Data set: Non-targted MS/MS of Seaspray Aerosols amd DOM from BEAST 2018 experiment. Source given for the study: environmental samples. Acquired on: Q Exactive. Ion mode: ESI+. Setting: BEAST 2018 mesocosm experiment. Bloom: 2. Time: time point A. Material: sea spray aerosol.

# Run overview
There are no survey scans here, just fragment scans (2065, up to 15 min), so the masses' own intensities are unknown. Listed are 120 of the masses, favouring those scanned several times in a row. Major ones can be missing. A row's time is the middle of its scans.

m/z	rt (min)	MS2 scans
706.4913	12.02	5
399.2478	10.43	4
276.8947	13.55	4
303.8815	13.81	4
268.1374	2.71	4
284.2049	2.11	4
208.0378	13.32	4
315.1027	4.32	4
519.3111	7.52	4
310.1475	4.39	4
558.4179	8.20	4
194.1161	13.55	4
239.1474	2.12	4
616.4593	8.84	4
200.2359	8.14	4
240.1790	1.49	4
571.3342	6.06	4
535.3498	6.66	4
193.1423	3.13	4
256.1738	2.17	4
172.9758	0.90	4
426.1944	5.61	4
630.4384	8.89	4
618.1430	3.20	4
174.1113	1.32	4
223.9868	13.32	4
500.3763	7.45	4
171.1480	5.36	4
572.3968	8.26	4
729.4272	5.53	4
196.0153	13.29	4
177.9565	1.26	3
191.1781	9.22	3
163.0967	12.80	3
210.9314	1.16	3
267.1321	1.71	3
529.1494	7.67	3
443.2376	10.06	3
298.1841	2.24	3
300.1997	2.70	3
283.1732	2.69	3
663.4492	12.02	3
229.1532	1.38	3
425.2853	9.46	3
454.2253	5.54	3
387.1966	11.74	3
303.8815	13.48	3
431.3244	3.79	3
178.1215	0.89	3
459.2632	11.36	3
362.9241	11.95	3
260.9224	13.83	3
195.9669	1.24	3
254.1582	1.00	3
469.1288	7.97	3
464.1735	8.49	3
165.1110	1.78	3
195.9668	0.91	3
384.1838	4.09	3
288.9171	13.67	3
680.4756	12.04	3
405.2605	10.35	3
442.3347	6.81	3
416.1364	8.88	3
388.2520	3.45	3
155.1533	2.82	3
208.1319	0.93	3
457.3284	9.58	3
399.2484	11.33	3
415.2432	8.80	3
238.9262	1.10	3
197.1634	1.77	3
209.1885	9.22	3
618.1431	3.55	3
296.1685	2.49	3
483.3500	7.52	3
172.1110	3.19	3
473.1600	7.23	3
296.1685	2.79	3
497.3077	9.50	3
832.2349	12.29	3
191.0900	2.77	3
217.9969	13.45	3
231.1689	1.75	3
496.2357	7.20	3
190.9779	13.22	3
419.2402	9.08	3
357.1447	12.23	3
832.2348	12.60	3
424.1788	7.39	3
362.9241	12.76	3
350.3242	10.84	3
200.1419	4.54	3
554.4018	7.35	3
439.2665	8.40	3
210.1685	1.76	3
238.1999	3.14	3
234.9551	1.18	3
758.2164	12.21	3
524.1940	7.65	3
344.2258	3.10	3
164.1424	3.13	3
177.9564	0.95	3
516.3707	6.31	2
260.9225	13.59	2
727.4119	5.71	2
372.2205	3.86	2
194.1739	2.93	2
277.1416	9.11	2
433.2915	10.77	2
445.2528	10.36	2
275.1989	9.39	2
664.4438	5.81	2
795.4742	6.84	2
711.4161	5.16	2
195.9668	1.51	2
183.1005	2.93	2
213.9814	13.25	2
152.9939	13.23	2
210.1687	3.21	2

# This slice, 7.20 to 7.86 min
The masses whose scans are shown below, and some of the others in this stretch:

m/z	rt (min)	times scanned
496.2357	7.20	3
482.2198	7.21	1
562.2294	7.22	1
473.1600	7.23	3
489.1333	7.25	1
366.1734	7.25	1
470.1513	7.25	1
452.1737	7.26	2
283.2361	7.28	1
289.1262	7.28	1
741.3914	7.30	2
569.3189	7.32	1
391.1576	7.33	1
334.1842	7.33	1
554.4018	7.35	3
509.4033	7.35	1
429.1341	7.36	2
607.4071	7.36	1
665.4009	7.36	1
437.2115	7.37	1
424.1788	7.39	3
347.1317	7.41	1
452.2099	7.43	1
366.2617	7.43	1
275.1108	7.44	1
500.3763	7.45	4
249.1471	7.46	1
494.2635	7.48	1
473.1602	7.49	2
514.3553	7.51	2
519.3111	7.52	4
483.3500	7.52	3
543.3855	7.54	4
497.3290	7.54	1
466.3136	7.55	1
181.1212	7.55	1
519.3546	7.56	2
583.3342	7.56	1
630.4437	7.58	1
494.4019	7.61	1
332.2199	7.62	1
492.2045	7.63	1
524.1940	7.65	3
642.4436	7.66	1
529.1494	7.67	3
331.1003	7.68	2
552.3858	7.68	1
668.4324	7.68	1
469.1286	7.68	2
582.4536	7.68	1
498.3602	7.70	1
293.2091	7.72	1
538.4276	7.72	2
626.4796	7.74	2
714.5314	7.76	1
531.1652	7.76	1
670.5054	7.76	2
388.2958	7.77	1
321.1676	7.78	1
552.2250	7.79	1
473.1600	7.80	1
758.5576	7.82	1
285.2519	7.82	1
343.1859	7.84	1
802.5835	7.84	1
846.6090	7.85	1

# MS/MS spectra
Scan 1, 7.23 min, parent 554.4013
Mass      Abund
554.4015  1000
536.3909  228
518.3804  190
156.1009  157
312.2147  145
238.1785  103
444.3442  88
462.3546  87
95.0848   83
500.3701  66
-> Likely formula C31H55NO7 ([M+H]+, ion C31H56NO7+).
Annotated peaks: m/z 554.4015 C31H56NO7+ precursor | m/z 536.3909 C31H54NO6+ (loss of H2O) | m/z 518.3804 C31H52NO5+ (loss of 2 H2O) | m/z 500.3701 C31H50NO4+ (loss of 3 H2O) | m/z 462.3546 C28H48NO4+ (loss of C3H8O3) | m/z 444.3442 C28H46NO3+ | m/z 312.2147 C17H30NO4+ | m/z 238.1785 C14H24NO2+ | m/z 156.1009 C8H14NO2+ | m/z 95.0848 C7H11+

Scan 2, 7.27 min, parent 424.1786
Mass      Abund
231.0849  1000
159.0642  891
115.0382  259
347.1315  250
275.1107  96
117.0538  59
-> Likely formula C17H26O11 ([M+NH4]+, ion C17H30NO11+). Likely class: Carboxylic acids and derivatives.
Annotated peaks: m/z 347.1315 C15H23O9+ (loss of C2H7NO2) | m/z 275.1107 C12H19O7+ | m/z 231.0849 C10H15O6+ | m/z 159.0642 C7H11O4+ | m/z 117.0538 C5H9O3+ | m/z 115.0382 C5H7O3+

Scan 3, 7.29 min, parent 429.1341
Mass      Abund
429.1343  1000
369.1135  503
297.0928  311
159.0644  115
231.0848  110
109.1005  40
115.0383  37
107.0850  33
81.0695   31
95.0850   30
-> Elutes with scan 2, and the two masses fit one molecule, C17H26O11, as [M+NH4]+ there and [M+Na]+ here. So this ion is probably C17H26NaO11+.
Annotated peaks: m/z 429.1343 C17H26NaO11+ precursor | m/z 369.1135 C15H22NaO9+ (loss of C2H4O2) | m/z 297.0928 C12H18NaO7+ | m/z 231.0848 C10H15O6+ | m/z 159.0644 C7H11O4+ | m/z 115.0383 C5H7O3+ | m/z 109.1005 C8H13+ | m/z 107.0850 C8H11+ | m/z 95.0850 C7H11+ | m/z 81.0695 C6H9+

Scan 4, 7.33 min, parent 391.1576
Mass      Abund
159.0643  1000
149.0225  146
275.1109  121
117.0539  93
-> Ion formula probably C17H27O10+. This ion alone may not settle the call.
Annotated peaks: m/z 275.1109 C12H19O7+ | m/z 159.0643 C7H11O4+ | m/z 149.0225 C8H5O3+ | m/z 117.0539 C5H9O3+

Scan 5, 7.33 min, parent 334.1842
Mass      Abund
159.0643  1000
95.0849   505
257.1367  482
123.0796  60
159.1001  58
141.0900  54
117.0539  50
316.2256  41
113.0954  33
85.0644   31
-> Ion formula probably C15H28NO7+.
Annotated peaks: m/z 257.1367 C13H21O5+ (loss of C2H7NO2) | m/z 159.1001 C8H15O3+ | m/z 159.0643 C7H11O4+ | m/z 141.0900 C8H13O2+ | m/z 123.0796 C8H11O+ | m/z 117.0539 C5H9O3+ | m/z 95.0849 C7H11+

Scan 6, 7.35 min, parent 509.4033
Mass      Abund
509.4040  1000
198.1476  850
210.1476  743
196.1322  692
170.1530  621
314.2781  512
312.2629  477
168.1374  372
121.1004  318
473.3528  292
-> Formula candidates: C28H53N4O4+, score 0.83. Top candidate: [M+H]+ of C28H52N4O4. If C28H53N4O4+: fragment formulas: 314.2781 C17H36N3O2+, 312.2629 C17H34N3O2+, 210.1476 C12H20NO2+, 198.1476 C11H20NO2+, 196.1322 C11H18NO2+, 170.1530 C10H20NO+, 168.1374 C10H18NO+, 121.1004 C9H13+. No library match.

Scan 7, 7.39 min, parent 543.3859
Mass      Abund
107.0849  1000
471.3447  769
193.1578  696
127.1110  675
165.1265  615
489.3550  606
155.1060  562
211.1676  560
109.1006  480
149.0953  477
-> Likely formula C30H54O8 ([M+H]+, ion C30H55O8+). Likely class: Prenol lipids.
Annotated peaks: m/z 489.3550 C30H49O5+ (loss of 3 H2O) | m/z 471.3447 C30H47O4+ | m/z 211.1676 C13H23O2+ | m/z 193.1578 C13H21O+ | m/z 165.1265 C11H17O+ | m/z 155.1060 C9H15O2+ | m/z 149.0953 C10H13O+ | m/z 127.1110 C8H15O+ | m/z 109.1006 C8H13+ | m/z 107.0849 C8H11+

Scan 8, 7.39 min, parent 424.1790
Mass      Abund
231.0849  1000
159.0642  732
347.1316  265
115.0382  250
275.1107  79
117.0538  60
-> Likely formula C17H26O11 ([M+NH4]+, ion C17H30NO11+).
Annotated peaks: m/z 347.1316 C15H23O9+ (loss of C2H7NO2) | m/z 275.1107 C12H19O7+ | m/z 231.0849 C10H15O6+ | m/z 159.0642 C7H11O4+ | m/z 117.0538 C5H9O3+ | m/z 115.0382 C5H7O3+

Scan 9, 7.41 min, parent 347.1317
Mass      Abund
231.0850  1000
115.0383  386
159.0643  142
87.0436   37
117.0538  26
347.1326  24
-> Ion formula probably C15H23O9+.
Annotated peaks: m/z 347.1326 C15H23O9+ precursor | m/z 231.0850 C10H15O6+ | m/z 159.0643 C7H11O4+ | m/z 115.0383 C5H7O3+

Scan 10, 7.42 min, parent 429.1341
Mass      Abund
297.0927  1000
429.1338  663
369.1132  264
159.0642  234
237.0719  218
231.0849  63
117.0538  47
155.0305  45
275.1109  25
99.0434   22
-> Elutes with scan 2, and together they fit one molecule, C17H26O11, as [M+NH4]+ there and [M+Na]+ here. So this ion is probably C17H26NaO11+.
Annotated peaks: m/z 429.1338 C17H26NaO11+ precursor | m/z 369.1132 C15H22NaO9+ (loss of C2H4O2) | m/z 297.0927 C12H18NaO7+ | m/z 237.0719 C10H14NaO5+ | m/z 231.0849 C10H15O6+ | m/z 159.0642 C7H11O4+ | m/z 155.0305 C5H8NaO4+ | m/z 117.0538 C5H9O3+

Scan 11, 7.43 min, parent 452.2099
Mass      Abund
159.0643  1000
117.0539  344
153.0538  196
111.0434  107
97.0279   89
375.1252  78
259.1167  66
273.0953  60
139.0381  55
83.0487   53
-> Likely formula C19H30O11 ([M+NH4]+, ion C19H34NO11+). Likely class: Carboxylic acids and derivatives.
Possible structures for C19H30O11 [M+NH4]+ (probability): 0.10 (2,3,4,5-tetraacetyloxy-6-propan-2-yloxyhexyl) acetate, CC(=O)OCC(OC(C)=O)C(OC(C)=O)C(OC(C)=O)C(COC(C)C)OC(C)=O | 0.90 something else
Annotated peaks: m/z 375.1252 C16H23O10+ | m/z 273.0953 C12H17O7+ | m/z 259.1167 C12H19O6+ | m/z 159.0643 C7H11O4+ | m/z 153.0538 C8H9O3+ | m/z 139.0381 C7H7O3+ | m/z 117.0539 C5H9O3+ | m/z 111.0434 C6H7O2+ | m/z 97.0279 C5H5O2+ | m/z 83.0487 C5H7O+

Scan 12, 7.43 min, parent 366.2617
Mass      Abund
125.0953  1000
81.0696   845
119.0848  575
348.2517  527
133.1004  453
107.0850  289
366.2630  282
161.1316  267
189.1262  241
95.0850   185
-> Likely formula C21H35NO4 ([M+H]+, ion C21H36NO4+).
Annotated peaks: m/z 366.2630 C21H36NO4+ precursor | m/z 348.2517 C21H34NO3+ (loss of H2O) | m/z 189.1262 C13H17O+ | m/z 161.1316 C12H17+ | m/z 133.1004 C10H13+ | m/z 125.0953 C8H13O+ | m/z 119.0848 C9H11+ | m/z 107.0850 C8H11+ | m/z 95.0850 C7H11+ | m/z 81.0696 C6H9+

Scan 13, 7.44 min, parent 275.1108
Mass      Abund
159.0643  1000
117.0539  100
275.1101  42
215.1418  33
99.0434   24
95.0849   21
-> Ion formula probably C12H19O7+.
Possible structures for C12H18O7 [M+H]+ (probability): 0.18 2,3-diacetyloxypropyl 4-oxopentanoate, CC(=O)CCC(=O)OCC(COC(C)=O)OC(C)=O | 0.09 CC(=O)CCC(=O)OC(COC(C)=O)COC(C)=O (in silico) | 0.73 something else
Annotated peaks: m/z 275.1101 C12H19O7+ precursor | m/z 159.0643 C7H11O4+ | m/z 117.0539 C5H9O3+

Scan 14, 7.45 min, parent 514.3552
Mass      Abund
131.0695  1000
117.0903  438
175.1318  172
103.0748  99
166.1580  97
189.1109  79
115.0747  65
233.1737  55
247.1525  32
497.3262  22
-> Likely formula C24H48O10 ([M+NH4]+, ion C24H52NO10+).
Possible structures for C24H48O10 [M+NH4]+ (probability): 0.12 CC(O)COC(C)COC(C)COC(C)COC(C)COC(C)COC(C)COC(C)C(=O)O (in silico) | 0.07 CC(O)COC(C)COC(C)COC(C)C(=O)OC(C)COC(C)COC(C)COC(C)CO | 0.05 CC(O)COC(C)COC(C)COC(C)COC(C)COC(C)COC(C)COCCC(=O)O | 0.76 something else
Annotated peaks: m/z 233.1737 C12H25O4+ | m/z 189.1109 C9H17O4+ | m/z 175.1318 C9H19O3+ | m/z 166.1580 C11H20N+ | m/z 131.0695 C6H11O3+ | m/z 117.0903 C6H13O2+ | m/z 115.0747 C6H11O2+ | m/z 103.0748 C5H11O2+

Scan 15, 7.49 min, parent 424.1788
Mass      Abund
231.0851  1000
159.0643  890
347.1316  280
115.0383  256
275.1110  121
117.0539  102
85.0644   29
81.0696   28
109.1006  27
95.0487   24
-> Likely formula C17H26O11 ([M+NH4]+, ion C17H30NO11+).
Annotated peaks: m/z 347.1316 C15H23O9+ (loss of C2H7NO2) | m/z 275.1110 C12H19O7+ | m/z 231.0851 C10H15O6+ | m/z 159.0643 C7H11O4+ | m/z 117.0539 C5H9O3+ | m/z 115.0383 C5H7O3+

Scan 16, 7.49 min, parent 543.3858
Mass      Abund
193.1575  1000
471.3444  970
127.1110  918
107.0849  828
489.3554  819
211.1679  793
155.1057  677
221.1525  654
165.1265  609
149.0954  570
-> Likely formula C30H54O8 ([M+H]+, ion C30H55O8+).
Annotated peaks: m/z 489.3554 C30H49O5+ (loss of 3 H2O) | m/z 471.3444 C30H47O4+ | m/z 221.1525 C14H21O2+ | m/z 211.1679 C13H23O2+ | m/z 193.1575 C13H21O+ | m/z 165.1265 C11H17O+ | m/z 155.1057 C9H15O2+ | m/z 149.0954 C10H13O+ | m/z 127.1110 C8H15O+ | m/z 107.0849 C8H11+

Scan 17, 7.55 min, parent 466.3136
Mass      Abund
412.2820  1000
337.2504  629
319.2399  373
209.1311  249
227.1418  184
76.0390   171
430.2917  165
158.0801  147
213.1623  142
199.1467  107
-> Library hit: glycocholic acid; C26H43NO6; [M+H]+; O=C(CCC(C)C1CCC2C3C(O)CC4CC(O)CCC4(C)C3CC(O)C12C)NCC(=O)O.
Annotated peaks: m/z 430.2917 C26H40NO4+ (loss of 2 H2O) | m/z 412.2820 C26H38NO3+ (loss of 3 H2O) | m/z 337.2504 C24H33O+ | m/z 319.2399 C24H31+ | m/z 227.1418 C16H19O+ | m/z 213.1623 C16H21+ | m/z 209.1311 C16H17+ | m/z 199.1467 C15H19+ | m/z 158.0801 C7H12NO3+ (piece *C(C)CCC(=O)NCC(=O)O) | m/z 76.0390 C2H6NO2+

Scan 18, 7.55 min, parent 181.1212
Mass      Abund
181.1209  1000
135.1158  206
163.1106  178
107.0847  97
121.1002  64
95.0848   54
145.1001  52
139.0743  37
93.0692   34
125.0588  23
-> [M+H]+ of Dihydroactinidiolide (C11H16O2); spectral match. CC1(C)CCCC2(C)OC(=O)C=C12.
Annotated peaks: m/z 181.1209 C11H17O2+ precursor | m/z 163.1106 C11H15O+ (loss of H2O) | m/z 145.1001 C11H13+ (loss of 2 H2O) | m/z 139.0743 C8H11O2+ (loss of C3H6) | m/z 135.1158 C10H15+ (loss of CH2O2) | m/z 125.0588 C7H9O2+ (loss of C4H8) | m/z 121.1002 C9H13+ (loss of C2H4O2) | m/z 107.0847 C8H11+ (loss of C3H6O2) | m/z 95.0848 C7H11+ (loss of C4H6O2) | m/z 93.0692 C7H9+ (loss of C4H8O2)

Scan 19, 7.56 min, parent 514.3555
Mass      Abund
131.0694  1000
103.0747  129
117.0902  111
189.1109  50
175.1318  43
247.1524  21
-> Likely formula C24H48O10 ([M+NH4]+, ion C24H52NO10+).
Possible structures for C24H48O10 [M+NH4]+ (probability): 0.13 CC(O)COC(C)COC(C)COC(C)COC(C)COC(C)COC(C)COC(C)C(=O)O (in silico) | 0.10 CC(O)COC(C)COC(C)COC(C)COC(C)COC(C)COC(C)COCCC(=O)O | 0.04 CC(O)COC(C)COC(C)COC(C)C(=O)OC(C)COC(C)COC(C)COC(C)CO | 0.73 something else
Annotated peaks: m/z 189.1109 C9H17O4+ | m/z 175.1318 C9H19O3+ | m/z 131.0694 C6H11O3+ | m/z 117.0902 C6H13O2+ | m/z 103.0747 C5H11O2+

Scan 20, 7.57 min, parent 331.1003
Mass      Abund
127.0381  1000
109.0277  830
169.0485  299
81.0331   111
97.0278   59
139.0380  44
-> Ion formula C14H19O9+; adduct and structure open.
Possible structures for C14H20O10 [M+H-H2O]+ (probability): 0.18 CC(=O)OCC1OC(O)C(OC(C)=O)C(OC(C)=O)C1OC(C)=O | 0.82 something else
Annotated peaks: m/z 169.0485 C8H9O4+ | m/z 139.0380 C7H7O3+ | m/z 127.0381 C6H7O3+ | m/z 109.0277 C6H5O2+ | m/z 97.0278 C5H5O2+ | m/z 81.0331 C5H5O+

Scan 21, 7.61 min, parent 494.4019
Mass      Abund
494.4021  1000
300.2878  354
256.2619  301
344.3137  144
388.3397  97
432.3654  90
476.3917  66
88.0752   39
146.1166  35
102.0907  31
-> Likely formula C26H55NO7 ([M+H]+, ion C26H56NO7+).
Possible structures for C26H55NO7 [M+H]+ (probability): 0.22 CCCCCCCCCCCCN(CCOCCOCCO)CCOCCOCCOCCO (in silico) | 0.78 something else
Annotated peaks: m/z 494.4021 C26H56NO7+ precursor | m/z 476.3917 C26H54NO6+ (loss of H2O) | m/z 432.3654 C24H50NO5+ (loss of C2H6O2) | m/z 388.3397 C22H46NO4+ | m/z 344.3137 C20H42NO3+ | m/z 300.2878 C18H38NO2+ | m/z 256.2619 C16H34NO+ | m/z 146.1166 C7H16NO2+ | m/z 102.0907 C5H12NO+ | m/z 88.0752 C4H10NO+

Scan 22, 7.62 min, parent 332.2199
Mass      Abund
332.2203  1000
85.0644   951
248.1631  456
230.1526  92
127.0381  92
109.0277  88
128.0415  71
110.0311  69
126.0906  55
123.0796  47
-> Ion formula C20H30NO3+; adduct and structure open.
Annotated peaks: m/z 332.2203 C20H30NO3+ precursor | m/z 248.1631 C15H22NO2+ (loss of C5H8O) | m/z 230.1526 C15H20NO+ | m/z 127.0381 C6H7O3+ | m/z 126.0906 C7H12NO+ | m/z 123.0796 C8H11O+ | m/z 109.0277 C6H5O2+ | m/z 85.0644 C5H9O+

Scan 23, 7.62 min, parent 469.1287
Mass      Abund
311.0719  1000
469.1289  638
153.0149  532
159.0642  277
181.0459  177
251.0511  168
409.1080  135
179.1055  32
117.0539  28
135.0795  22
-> Likely formula C19H26O12 ([M+Na]+, ion C19H26NaO12+).
Annotated peaks: m/z 469.1289 C19H26NaO12+ precursor | m/z 409.1080 C17H22NaO10+ (loss of C2H4O2) | m/z 311.0719 C12H16NaO8+ | m/z 251.0511 C10H12NaO6+ | m/z 181.0459 C7H10NaO4+ | m/z 159.0642 C7H11O4+ | m/z 153.0149 C5H6NaO4+

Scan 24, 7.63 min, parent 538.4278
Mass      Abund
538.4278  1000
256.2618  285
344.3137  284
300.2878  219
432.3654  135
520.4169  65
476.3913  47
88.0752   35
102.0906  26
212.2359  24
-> Ion formula probably C28H60NO8+.
Possible structures for C28H59NO8 [M+H]+ (probability): 0.20 CCCCCCCCCCCCN(CCOCCOCCOCCO)CCOCCOCCOCCO | 0.06 CCCCCCCCCCCCN(CCOCCO)CCOCCOCCOCCOCCOCCO (in silico) | 0.74 something else
Annotated peaks: m/z 538.4278 C28H60NO8+ precursor | m/z 520.4169 C28H58NO7+ (loss of H2O) | m/z 476.3913 C26H54NO6+ (loss of C2H6O2) | m/z 432.3654 C24H50NO5+ | m/z 344.3137 C20H42NO3+ | m/z 300.2878 C18H38NO2+ | m/z 256.2618 C16H34NO+ | m/z 212.2359 C14H30N+ | m/z 102.0906 C5H12NO+ | m/z 88.0752 C4H10NO+

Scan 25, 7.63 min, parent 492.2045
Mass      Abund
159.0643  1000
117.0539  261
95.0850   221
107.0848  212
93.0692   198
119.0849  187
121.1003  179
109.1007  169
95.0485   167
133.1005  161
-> Ion formula probably C21H34NO12+.
Annotated peaks: m/z 159.0643 C7H11O4+ | m/z 133.1005 C10H13+ | m/z 121.1003 C9H13+ | m/z 119.0849 C9H11+ | m/z 117.0539 C5H9O3+ | m/z 109.1007 C8H13+ | m/z 107.0848 C8H11+ | m/z 95.0850 C7H11+ | m/z 95.0485 C6H7O+ | m/z 93.0692 C7H9+

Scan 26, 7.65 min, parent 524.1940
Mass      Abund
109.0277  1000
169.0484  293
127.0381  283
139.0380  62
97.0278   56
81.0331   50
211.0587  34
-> Ion formula C21H34NO14+; adduct and structure open.
Annotated peaks: m/z 169.0484 C8H9O4+ | m/z 139.0380 C7H7O3+ | m/z 127.0381 C6H7O3+ | m/z 109.0277 C6H5O2+ | m/z 97.0278 C5H5O2+ | m/z 81.0331 C5H5O+

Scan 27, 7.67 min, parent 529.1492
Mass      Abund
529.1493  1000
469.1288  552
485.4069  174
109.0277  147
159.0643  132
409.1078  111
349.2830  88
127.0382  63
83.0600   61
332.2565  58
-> Likely formula C21H30O14 ([M+Na]+, ion C21H30NaO14+).
Annotated peaks: m/z 529.1493 C21H30NaO14+ precursor | m/z 469.1288 C19H26NaO12+ (loss of C2H4O2) | m/z 409.1078 C17H22NaO10+ | m/z 159.0643 C7H11O4+ | m/z 127.0382 C6H7O3+ | m/z 109.0277 C6H5O2+

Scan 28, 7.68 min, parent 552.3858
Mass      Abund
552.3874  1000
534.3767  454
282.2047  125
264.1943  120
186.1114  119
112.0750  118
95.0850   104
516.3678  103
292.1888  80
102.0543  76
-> Ion formula C31H54NO7+; adduct and structure open.
Annotated peaks: m/z 552.3874 C31H54NO7+ precursor | m/z 534.3767 C31H52NO6+ (loss of H2O) | m/z 292.1888 C17H26NO3+ | m/z 282.2047 C16H28NO3+ | m/z 264.1943 C16H26NO2+ | m/z 186.1114 C9H16NO3+ | m/z 112.0750 C6H10NO+ | m/z 102.0543 C4H8NO2+ | m/z 95.0850 C7H11+

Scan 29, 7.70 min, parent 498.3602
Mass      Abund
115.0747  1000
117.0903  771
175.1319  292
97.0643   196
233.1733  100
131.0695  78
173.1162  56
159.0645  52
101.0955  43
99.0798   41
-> Likely formula C24H48O9 ([M+NH4]+, ion C24H52NO9+).
Annotated peaks: m/z 233.1733 C12H25O4+ | m/z 175.1319 C9H19O3+ | m/z 173.1162 C9H17O3+ | m/z 159.0645 C7H11O4+ | m/z 131.0695 C6H11O3+ | m/z 117.0903 C6H13O2+ | m/z 115.0747 C6H11O2+ | m/z 101.0955 C6H13O+ | m/z 99.0798 C6H11O+ | m/z 97.0643 C6H9O+

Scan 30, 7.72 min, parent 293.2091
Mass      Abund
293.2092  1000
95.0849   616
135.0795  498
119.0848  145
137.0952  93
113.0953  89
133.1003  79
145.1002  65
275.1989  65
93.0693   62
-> Ion formula C18H29O3+; adduct and structure open.
Annotated peaks: m/z 293.2092 C18H29O3+ precursor | m/z 275.1989 C18H27O2+ (loss of H2O) | m/z 145.1002 C11H13+ | m/z 137.0952 C9H13O+ | m/z 135.0795 C9H11O+ | m/z 133.1003 C10H13+ | m/z 119.0848 C9H11+ | m/z 113.0953 C7H13O+ | m/z 95.0849 C7H11+ | m/z 93.0693 C7H9+

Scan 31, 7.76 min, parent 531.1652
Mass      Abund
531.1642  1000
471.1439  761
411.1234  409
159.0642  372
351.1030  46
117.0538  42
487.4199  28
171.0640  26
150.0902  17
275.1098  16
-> Likely formula C21H32O14 ([M+Na]+, ion C21H32NaO14+).
Annotated peaks: m/z 531.1642 C21H32NaO14+ precursor | m/z 471.1439 C19H28NaO12+ (loss of C2H4O2) | m/z 411.1234 C17H24NaO10+ | m/z 351.1030 C15H20NaO8+ | m/z 159.0642 C7H11O4+ | m/z 117.0538 C5H9O3+

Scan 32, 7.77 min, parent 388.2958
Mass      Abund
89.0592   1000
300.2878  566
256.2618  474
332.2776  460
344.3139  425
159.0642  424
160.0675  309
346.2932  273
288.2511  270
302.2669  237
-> Fragments with one fitting formula: 159.0642 C7H11O4+, 89.0592 C4H9O2+. Commonly read as 89.0592 (polyethylene glycol unit), though other structures fit. No confident formula. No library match.

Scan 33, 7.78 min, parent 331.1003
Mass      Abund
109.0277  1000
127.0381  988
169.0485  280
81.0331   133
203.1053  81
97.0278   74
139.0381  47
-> Ion formula C14H19O9+; adduct and structure open.
Possible structures for C14H20O10 [M+H-H2O]+ (probability): 0.18 CC(=O)OCC1OC(O)C(OC(C)=O)C(OC(C)=O)C1OC(C)=O | 0.82 something else
Annotated peaks: m/z 169.0485 C8H9O4+ | m/z 139.0381 C7H7O3+ | m/z 127.0381 C6H7O3+ | m/z 109.0277 C6H5O2+ | m/z 97.0278 C5H5O2+ | m/z 81.0331 C5H5O+

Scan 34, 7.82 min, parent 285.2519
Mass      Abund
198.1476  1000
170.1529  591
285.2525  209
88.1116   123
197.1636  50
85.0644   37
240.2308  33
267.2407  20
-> [M+H]+ of C16H32N2O2; best candidate, uncertain: N,N'-dipentylhexanediamide, CCCCCNC(=O)CCCCC(=O)NCCCCC. Likely class: Fatty Acyls.
Possible structures for C16H32N2O2 [M+H]+ (probability): 0.59 N,N'-dipentylhexanediamide, CCCCCNC(=O)CCCCC(=O)NCCCCC | 0.06 N,N'-bis(3-methylbutyl)hexanediamide, CC(C)CCNC(=O)CCCCC(=O)NCCC(C)C | 0.35 something else
Annotated peaks: m/z 285.2525 C16H33N2O2+ precursor | m/z 198.1476 C11H20NO2+ (loss of C5H13N) | m/z 197.1636 C11H21N2O+ (loss of C5H12O) | m/z 170.1529 C10H20NO+ | m/z 88.1116 C5H14N+

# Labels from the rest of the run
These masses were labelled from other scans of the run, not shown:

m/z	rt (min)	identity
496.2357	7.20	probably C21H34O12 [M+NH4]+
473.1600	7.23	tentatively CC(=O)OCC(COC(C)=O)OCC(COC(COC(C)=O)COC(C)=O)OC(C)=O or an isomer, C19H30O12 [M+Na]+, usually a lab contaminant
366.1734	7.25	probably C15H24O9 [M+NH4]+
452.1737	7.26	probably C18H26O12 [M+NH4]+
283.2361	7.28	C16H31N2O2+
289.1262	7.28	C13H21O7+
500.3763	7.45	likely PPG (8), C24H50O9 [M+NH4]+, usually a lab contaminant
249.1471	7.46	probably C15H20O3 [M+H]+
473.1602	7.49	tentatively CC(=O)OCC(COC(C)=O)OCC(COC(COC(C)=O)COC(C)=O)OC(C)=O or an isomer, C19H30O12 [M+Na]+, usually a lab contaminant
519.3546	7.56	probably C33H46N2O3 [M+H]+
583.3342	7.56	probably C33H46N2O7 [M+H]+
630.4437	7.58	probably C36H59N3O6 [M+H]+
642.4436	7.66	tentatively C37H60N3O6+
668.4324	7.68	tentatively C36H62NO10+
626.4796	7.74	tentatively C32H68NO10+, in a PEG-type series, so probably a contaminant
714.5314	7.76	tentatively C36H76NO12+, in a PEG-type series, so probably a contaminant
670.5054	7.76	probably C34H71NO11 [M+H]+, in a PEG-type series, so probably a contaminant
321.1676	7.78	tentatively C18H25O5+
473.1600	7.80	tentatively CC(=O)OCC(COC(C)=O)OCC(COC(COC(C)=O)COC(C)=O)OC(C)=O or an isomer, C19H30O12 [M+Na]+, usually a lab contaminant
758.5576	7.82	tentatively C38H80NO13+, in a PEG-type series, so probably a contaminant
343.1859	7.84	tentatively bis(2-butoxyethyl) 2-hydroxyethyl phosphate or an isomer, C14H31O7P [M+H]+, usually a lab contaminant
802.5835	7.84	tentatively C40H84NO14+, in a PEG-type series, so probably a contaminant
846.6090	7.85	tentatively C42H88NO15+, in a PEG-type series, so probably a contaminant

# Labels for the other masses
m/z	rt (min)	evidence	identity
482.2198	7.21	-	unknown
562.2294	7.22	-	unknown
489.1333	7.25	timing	probably [M+K]+ of the molecule that gives 473.1600 (C19H30O12), usually a lab contaminant
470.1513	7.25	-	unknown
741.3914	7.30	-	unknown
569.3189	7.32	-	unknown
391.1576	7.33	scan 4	tentatively C17H27O10+
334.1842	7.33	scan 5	tentatively C15H28NO7+
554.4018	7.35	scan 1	probably C31H55NO7 [M+H]+
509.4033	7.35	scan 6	unknown
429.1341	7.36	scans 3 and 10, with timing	probably [M+Na]+ of the molecule that gives 424.1788 (C17H26O11)
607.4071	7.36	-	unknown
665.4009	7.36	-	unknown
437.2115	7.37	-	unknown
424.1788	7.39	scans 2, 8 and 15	probably C17H26O11 [M+NH4]+
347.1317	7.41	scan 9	tentatively C15H23O9+
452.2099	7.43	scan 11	probably C19H30O11 [M+NH4]+
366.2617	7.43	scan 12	probably C21H35NO4 [M+H]+
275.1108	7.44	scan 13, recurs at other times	tentatively C12H19O7+ (perhaps background, or a peak's tail)
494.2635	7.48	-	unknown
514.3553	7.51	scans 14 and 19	probably C24H48O10 [M+NH4]+
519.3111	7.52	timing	probably [M+Na]+ of the molecule that gives 514.3553 (C24H48O10)
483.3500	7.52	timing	probably [M+H]+ of the molecule that gives 500.3763 (likely PPG (8)), usually a lab contaminant
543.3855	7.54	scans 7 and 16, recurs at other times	probably C30H54O8 [M+H]+ (perhaps background, or a peak's tail)
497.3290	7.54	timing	probably [M+H]+ of the molecule that gives 514.3553 (C24H48O10)
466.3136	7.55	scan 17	putatively glycocholic acid, C26H43NO6 [M+H]+
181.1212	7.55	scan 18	putatively Dihydroactinidiolide, C11H16O2 [M+H]+
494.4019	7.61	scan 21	probably C26H55NO7 [M+H]+, in a PEG-type series, so probably a contaminant
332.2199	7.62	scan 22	C20H30NO3+
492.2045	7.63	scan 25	tentatively C21H34NO12+
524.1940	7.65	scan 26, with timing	probably [M+NH4]+ of the molecule that gives 529.1494 (C21H30O14)
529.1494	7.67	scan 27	probably C21H30O14 [M+Na]+
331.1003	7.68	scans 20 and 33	C14H19O9+
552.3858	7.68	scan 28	C31H54NO7+
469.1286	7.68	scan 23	probably C19H26O12 [M+Na]+
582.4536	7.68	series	probably an ethoxylated polymer, in a series 44.026 Da apart in neutral mass
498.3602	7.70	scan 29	probably C24H48O9 [M+NH4]+
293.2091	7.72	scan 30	C18H29O3+
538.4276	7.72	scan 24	tentatively C28H60NO8+, in a PEG-type series, so probably a contaminant
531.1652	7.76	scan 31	probably C21H32O14 [M+Na]+
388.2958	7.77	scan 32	unknown
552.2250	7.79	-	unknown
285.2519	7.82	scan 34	tentatively N,N'-dipentylhexanediamide, C16H32N2O2 [M+H]+, usually a lab contaminant

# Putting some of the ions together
- At 7.23 min, 2 masses probably come from one molecule, tentatively CC(=O)OCC(COC(C)=O)OCC(COC(COC(C)=O)COC(C)=O)OC(C)=O or an isomer (C19H30O12), usually a lab contaminant: 473.1600 [M+Na]+ and 489.1333 [M+K]+.
- At 7.39 min, 2 masses probably come from one molecule, C17H26O11: 424.1788 [M+NH4]+ and 429.1341 [M+Na]+.
- At 7.45 min, 2 masses probably come from one molecule, likely PPG (8) (C24H50O9), usually a lab contaminant: 500.3763 [M+NH4]+ and 483.3500 [M+H]+.
- At 7.51 min, 3 masses probably come from one molecule, C24H48O10: 514.3553 [M+NH4]+, 497.3290 [M+H]+ and 519.3111 [M+Na]+.
- At 7.67 min, 2 masses probably come from one molecule, C21H30O14: 529.1494 [M+Na]+ and 524.1940 [M+NH4]+.